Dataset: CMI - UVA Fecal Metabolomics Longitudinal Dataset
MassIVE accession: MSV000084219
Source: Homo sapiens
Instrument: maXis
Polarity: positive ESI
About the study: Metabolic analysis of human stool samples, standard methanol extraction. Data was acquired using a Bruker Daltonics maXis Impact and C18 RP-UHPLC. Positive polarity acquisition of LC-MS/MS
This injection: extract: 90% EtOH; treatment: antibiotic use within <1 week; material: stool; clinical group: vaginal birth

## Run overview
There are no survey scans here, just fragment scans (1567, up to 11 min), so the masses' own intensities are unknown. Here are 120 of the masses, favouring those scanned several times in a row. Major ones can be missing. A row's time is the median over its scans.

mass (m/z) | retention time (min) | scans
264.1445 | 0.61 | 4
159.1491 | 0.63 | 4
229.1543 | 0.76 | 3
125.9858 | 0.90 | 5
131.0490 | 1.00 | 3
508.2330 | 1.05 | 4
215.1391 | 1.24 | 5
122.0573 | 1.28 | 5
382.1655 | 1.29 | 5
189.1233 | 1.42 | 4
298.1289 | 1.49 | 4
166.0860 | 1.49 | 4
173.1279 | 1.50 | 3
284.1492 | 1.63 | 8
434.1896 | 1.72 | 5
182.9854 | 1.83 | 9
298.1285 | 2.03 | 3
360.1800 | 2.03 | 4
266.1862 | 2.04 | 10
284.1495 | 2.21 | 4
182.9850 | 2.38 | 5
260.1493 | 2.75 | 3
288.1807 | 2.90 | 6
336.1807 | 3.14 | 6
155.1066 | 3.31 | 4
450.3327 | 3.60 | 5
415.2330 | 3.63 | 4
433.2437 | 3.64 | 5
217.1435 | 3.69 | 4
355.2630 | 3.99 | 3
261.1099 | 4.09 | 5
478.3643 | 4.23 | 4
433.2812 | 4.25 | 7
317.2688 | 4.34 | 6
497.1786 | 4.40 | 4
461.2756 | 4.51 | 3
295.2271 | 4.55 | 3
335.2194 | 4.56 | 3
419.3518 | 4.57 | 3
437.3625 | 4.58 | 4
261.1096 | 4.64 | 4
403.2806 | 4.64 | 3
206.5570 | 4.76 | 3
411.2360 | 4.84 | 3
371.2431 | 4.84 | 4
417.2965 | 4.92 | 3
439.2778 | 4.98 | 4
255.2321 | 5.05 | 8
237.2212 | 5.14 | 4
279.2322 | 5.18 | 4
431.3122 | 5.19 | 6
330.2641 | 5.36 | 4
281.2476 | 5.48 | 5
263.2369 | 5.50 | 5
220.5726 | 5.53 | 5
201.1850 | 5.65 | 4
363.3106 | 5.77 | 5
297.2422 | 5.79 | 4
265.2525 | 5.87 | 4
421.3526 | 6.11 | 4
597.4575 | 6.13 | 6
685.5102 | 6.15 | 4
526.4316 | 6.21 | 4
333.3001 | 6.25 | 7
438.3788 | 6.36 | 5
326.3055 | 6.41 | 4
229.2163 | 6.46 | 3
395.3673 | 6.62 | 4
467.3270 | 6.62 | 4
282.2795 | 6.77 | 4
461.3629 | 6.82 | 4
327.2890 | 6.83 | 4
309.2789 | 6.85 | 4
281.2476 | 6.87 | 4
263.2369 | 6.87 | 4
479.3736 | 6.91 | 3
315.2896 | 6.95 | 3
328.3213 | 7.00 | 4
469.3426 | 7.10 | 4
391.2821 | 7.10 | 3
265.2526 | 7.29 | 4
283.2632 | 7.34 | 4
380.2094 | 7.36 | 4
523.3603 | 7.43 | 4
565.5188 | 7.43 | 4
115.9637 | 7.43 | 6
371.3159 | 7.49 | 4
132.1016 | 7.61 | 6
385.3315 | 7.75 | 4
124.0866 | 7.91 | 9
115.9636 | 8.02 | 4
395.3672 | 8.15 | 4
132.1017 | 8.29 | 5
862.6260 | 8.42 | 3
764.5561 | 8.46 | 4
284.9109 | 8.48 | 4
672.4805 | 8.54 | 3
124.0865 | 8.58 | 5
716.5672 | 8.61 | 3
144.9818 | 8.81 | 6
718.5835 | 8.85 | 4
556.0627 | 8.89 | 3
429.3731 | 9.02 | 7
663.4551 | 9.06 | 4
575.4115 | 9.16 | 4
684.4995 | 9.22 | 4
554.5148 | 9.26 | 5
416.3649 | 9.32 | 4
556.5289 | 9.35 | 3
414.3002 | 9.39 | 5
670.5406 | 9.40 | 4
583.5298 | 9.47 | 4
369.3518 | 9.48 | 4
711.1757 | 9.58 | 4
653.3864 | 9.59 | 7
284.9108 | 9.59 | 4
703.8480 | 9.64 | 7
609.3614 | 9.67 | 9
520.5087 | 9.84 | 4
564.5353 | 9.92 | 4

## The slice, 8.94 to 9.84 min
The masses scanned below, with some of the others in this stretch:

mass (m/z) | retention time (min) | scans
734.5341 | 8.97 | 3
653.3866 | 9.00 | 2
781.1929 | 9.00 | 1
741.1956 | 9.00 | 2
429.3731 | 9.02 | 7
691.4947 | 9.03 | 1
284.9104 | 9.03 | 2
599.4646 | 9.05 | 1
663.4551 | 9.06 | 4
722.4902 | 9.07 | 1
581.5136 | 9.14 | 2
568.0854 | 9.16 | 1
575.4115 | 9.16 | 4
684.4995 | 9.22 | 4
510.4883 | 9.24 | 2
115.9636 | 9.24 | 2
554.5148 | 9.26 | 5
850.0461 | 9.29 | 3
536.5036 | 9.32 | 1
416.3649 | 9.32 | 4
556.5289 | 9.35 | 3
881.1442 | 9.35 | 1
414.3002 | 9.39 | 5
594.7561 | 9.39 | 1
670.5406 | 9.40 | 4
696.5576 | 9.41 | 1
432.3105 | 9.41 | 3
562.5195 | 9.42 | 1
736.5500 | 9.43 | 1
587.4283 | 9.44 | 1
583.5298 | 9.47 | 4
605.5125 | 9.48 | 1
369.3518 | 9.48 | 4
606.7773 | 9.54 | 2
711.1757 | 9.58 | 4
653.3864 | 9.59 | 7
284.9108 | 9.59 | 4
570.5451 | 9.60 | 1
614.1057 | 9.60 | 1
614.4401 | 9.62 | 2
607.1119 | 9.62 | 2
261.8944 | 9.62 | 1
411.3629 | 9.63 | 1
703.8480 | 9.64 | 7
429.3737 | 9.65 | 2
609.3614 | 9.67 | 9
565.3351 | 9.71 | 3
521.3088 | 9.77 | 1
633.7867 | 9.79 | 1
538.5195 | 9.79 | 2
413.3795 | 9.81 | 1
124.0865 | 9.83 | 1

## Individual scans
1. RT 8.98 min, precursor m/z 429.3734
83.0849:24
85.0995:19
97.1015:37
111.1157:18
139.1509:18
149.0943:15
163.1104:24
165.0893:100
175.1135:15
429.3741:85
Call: Best ion formula, uncertain: C29H49O2+.

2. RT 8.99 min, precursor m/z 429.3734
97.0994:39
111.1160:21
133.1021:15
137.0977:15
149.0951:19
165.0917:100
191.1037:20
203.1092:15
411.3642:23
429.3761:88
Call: Unknown.

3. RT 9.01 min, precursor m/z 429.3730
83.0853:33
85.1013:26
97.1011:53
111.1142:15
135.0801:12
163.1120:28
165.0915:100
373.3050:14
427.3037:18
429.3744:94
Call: Composition C29H49O2+; not identified further.
Annotated peaks:
429.3744: precursor
165.0915: C10H13O2+
163.1120: C11H15O+
135.0801: C9H11O+
97.1011: C7H13+
85.1013: C6H13+
83.0853: C6H11+

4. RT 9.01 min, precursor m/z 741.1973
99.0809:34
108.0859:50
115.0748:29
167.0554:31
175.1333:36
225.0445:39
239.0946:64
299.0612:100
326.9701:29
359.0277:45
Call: Likely siloxane background ion. This scan alone may not settle the call.

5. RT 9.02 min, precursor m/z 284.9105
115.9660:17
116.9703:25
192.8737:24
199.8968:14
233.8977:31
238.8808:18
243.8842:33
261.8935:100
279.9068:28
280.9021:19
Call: Likely inorganic or metal-containing ion.

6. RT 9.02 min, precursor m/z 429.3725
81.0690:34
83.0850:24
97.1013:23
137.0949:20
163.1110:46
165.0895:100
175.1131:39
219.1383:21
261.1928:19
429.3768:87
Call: Small ions: 163.1110 C11H15O+, 97.1013 C7H13+, 83.0850 C6H11+.

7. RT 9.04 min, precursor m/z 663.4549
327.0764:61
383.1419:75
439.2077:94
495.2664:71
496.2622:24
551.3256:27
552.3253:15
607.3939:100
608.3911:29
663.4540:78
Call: Composition C42H64O4P+; not identified further. This scan alone may not settle the call.

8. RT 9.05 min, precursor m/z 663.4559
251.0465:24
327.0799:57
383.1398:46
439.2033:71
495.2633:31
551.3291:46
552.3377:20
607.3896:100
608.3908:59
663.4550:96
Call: [M+H]+ of C42H63O4P, probably Tris(2,4-di-tert-butylphenyl)phosphate, CC(C)(C)c1ccc(OP(=O)(Oc2ccc(C(C)(C)C)cc2C(C)(C)C)Oc2ccc(C(C)(C)C)cc2C(C)(C)C)c(C(C)(C)C)c1. Class: Organic phosphoric acids and derivatives.
Annotated peaks:
663.4550: precursor
607.3896: C38H56O4P+ (loss of C4H8)
551.3291: C34H48O4P+
439.2033: C26H32O4P+
383.1398: C22H24O4P+
251.0465: C12H12O4P+
Candidates for C42H63O4P [M+H]+, with the chance of each:
Tris(2,4-di-tert-butylphenyl)phosphate, CC(C)(C)c1ccc(OP(=O)(Oc2ccc(C(C)(C)C)cc2C(C)(C)C)Oc2ccc(C(C)(C)C)cc2C(C)(C)C)c(C(C)(C)C)c1: 76%
none of these: 24%

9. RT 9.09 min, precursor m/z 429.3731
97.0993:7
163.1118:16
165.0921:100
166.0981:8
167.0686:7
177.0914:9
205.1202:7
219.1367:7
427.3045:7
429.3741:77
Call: Best ion formula, uncertain: C29H49O2+.

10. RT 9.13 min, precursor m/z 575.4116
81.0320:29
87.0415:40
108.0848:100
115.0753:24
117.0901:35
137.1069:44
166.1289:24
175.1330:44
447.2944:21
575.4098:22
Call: Small ions: 137.1069 C8H13N2+, 115.0753 C6H11O2+.

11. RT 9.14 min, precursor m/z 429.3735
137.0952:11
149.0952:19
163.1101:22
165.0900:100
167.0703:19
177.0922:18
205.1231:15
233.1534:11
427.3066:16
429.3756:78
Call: Small ions: 167.0703 C9H11O3+.

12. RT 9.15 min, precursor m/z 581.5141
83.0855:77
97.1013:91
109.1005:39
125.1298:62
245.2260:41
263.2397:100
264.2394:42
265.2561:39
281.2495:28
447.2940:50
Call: Best ion formula, uncertain: C36H69O5+. Much of the strong signal is not assigned to this ion.

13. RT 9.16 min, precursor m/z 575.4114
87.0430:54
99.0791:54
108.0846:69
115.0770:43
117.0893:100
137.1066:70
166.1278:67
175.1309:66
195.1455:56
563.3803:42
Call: No confident match or formula.

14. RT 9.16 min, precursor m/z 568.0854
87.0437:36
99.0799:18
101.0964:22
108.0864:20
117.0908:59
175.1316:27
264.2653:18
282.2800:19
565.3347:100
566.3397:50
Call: Small ions: 117.0908 C6H13O2+, 99.0799 C6H11O+, 87.0437 C4H7O2+.

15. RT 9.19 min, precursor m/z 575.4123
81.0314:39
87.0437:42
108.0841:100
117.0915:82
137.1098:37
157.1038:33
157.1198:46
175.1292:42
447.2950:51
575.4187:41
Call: Small ions: 87.0437 C4H7O2+.

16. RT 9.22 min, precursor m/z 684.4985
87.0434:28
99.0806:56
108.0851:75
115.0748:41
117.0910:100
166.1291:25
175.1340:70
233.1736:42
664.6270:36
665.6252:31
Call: Small ions: 117.0910 C6H13O2+, 115.0748 C6H11O2+, 99.0806 C6H11O+.

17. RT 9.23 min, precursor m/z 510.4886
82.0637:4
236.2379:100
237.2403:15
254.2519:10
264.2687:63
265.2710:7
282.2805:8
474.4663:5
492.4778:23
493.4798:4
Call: Composition C32H64NO3+; not identified further.

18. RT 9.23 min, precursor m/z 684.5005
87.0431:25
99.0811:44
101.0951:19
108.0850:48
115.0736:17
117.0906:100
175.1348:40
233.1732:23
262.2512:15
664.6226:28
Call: Small ions: 117.0906 C6H13O2+.

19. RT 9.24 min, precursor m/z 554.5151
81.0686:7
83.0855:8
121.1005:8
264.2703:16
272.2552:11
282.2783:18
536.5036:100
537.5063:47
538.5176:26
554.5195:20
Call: C34H68NO4+; most likely C34H67NO4 as [M+H]+. No structure assigned. Class: Sphingolipids.
Annotated peaks:
554.5195: precursor
536.5036: C34H66NO3+ (loss of H2O)
282.2783: C18H36NO+
121.1005: C9H13+
83.0855: C6H11+

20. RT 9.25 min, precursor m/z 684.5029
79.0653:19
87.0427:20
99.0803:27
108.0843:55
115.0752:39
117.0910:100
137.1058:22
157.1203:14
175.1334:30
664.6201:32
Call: Small ions: 117.0910 C6H13O2+, 115.0752 C6H11O2+, 99.0803 C6H11O+.

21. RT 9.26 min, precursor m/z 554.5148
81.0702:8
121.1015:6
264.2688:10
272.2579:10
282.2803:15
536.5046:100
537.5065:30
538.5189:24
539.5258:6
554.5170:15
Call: Composition C34H68NO4+; not identified further.

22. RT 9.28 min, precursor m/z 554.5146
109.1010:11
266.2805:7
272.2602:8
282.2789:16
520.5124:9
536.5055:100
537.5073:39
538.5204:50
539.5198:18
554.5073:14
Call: Composition C34H68NO4+; not identified further. This scan alone may not settle the call.

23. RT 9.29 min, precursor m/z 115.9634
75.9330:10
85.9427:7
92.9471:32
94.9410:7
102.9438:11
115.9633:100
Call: Likely inorganic or metal-containing ion.

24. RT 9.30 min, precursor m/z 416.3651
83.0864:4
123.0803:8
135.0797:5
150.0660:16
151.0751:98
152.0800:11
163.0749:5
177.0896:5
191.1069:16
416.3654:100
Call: Small ions: 151.0751 C9H11O2+, 135.0797 C9H11O+, 123.0803 C8H11O+. Ranked ion formulas (unconfirmed): C24H51NO2P+ 0.18.

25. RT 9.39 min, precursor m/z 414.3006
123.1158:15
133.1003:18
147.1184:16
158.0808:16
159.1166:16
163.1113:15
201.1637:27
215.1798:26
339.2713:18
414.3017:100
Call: [M+H-2H2O]+ of C26H43NO5: Glycoursodeoxycholic acid, CC(CCC(=O)NCC(=O)O)C1CCC2C3C(O)CC4CC(O)CCC4(C)C3CCC12C, or an isomer much like it. Class: Steroids and steroid derivatives.
Annotated peaks:
414.3017: precursor
215.1798: C16H23+
201.1637: C15H21+
163.1113: C11H15O+
159.1166: C12H15+
158.0808: C7H12NO3+
133.1003: C10H13+
123.1158: C9H15+
Candidates for C26H43NO5 [M+H-2H2O]+, with the chance of each:
Glycoursodeoxycholic acid, CC(CCC(=O)NCC(=O)O)C1CCC2C3C(O)CC4CC(O)CCC4(C)C3CCC12C: 40%
Glycohyodeoxycholic acid, CC(CCC(=O)NCC(=O)O)C1CCC2C3CC(O)C4CC(O)CCC4(C)C3CCC12C: 4%
none of these: 56%

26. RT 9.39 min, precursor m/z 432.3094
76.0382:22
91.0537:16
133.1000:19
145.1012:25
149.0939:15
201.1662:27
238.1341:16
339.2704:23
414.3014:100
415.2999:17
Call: Composition C26H42NO4+; not identified further. This scan alone may not settle the call.

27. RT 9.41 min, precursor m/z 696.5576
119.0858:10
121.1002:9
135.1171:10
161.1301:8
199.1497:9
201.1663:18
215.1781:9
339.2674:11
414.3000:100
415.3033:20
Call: Best ion formula, uncertain: C44H74NO5+.
Annotated peaks:
414.3000: C26H40NO3+
339.2674: C24H35O+
135.1171: C10H15+
121.1002: C9H13+
119.0858: C9H11+

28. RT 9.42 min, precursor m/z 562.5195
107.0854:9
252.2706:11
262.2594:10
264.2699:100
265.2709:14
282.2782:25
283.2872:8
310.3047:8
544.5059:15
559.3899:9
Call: Best ion formula, uncertain: C36H68NO3+.

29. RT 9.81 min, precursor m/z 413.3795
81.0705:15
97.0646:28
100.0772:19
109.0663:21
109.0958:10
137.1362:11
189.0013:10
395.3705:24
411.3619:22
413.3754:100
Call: Small ions: 97.0646 C6H9O+.

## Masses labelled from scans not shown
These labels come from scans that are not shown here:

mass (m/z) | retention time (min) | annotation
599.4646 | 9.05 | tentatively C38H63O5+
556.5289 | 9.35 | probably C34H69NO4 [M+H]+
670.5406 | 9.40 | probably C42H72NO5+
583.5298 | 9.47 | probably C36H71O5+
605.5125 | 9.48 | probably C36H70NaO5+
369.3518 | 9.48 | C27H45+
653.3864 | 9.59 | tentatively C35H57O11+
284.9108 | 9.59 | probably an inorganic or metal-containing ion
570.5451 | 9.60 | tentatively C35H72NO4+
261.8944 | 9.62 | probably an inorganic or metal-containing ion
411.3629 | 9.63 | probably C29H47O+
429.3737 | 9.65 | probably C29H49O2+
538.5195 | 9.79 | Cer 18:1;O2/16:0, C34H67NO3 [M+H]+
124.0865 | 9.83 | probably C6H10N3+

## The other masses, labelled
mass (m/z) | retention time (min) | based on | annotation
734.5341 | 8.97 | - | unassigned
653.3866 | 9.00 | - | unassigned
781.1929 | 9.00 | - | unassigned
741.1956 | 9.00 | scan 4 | probably a siloxane background ion
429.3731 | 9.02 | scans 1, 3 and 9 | tentatively C29H49O2+
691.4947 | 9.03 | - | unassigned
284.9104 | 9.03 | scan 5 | probably an inorganic or metal-containing ion
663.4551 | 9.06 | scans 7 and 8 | likely Tris(2,4-di-tert-butylphenyl)phosphate, C42H63O4P [M+H]+, usually a lab contaminant
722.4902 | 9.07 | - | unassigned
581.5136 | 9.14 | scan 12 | tentatively C36H69O5+ (the spectrum may be mixed)
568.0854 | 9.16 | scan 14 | unassigned
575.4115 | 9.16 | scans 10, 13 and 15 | unassigned
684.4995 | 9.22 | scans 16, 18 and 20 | unassigned
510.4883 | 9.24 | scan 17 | probably C32H64NO3+
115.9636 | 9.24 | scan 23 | probably an inorganic or metal-containing ion
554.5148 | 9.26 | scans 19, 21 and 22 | probably C34H67NO4 [M+H]+
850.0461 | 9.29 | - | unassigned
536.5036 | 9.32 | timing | probably [M+H-H2O]+ of the molecule that gives 554.5148 (C34H67NO4)
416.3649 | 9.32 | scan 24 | unassigned
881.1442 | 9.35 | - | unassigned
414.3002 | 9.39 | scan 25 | Glycoursodeoxycholic acid or an isomer, C26H43NO5 [M+H-2H2O]+
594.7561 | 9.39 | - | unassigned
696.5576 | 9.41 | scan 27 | tentatively C44H74NO5+
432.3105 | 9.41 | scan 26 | probably C26H42NO4+
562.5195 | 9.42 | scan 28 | tentatively C36H68NO3+
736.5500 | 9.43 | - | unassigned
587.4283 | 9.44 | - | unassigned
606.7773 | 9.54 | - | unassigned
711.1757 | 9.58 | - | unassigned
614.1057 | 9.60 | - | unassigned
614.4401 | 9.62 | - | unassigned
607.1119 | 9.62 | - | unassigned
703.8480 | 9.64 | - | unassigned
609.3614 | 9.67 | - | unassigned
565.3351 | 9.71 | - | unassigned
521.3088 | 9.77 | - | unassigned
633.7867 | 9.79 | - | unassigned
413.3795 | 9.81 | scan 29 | unassigned

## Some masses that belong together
- At 9.26 min, 2 masses probably come from one molecule, C34H67NO4: 554.5148 [M+H]+ and 536.5036 [M+H-H2O]+.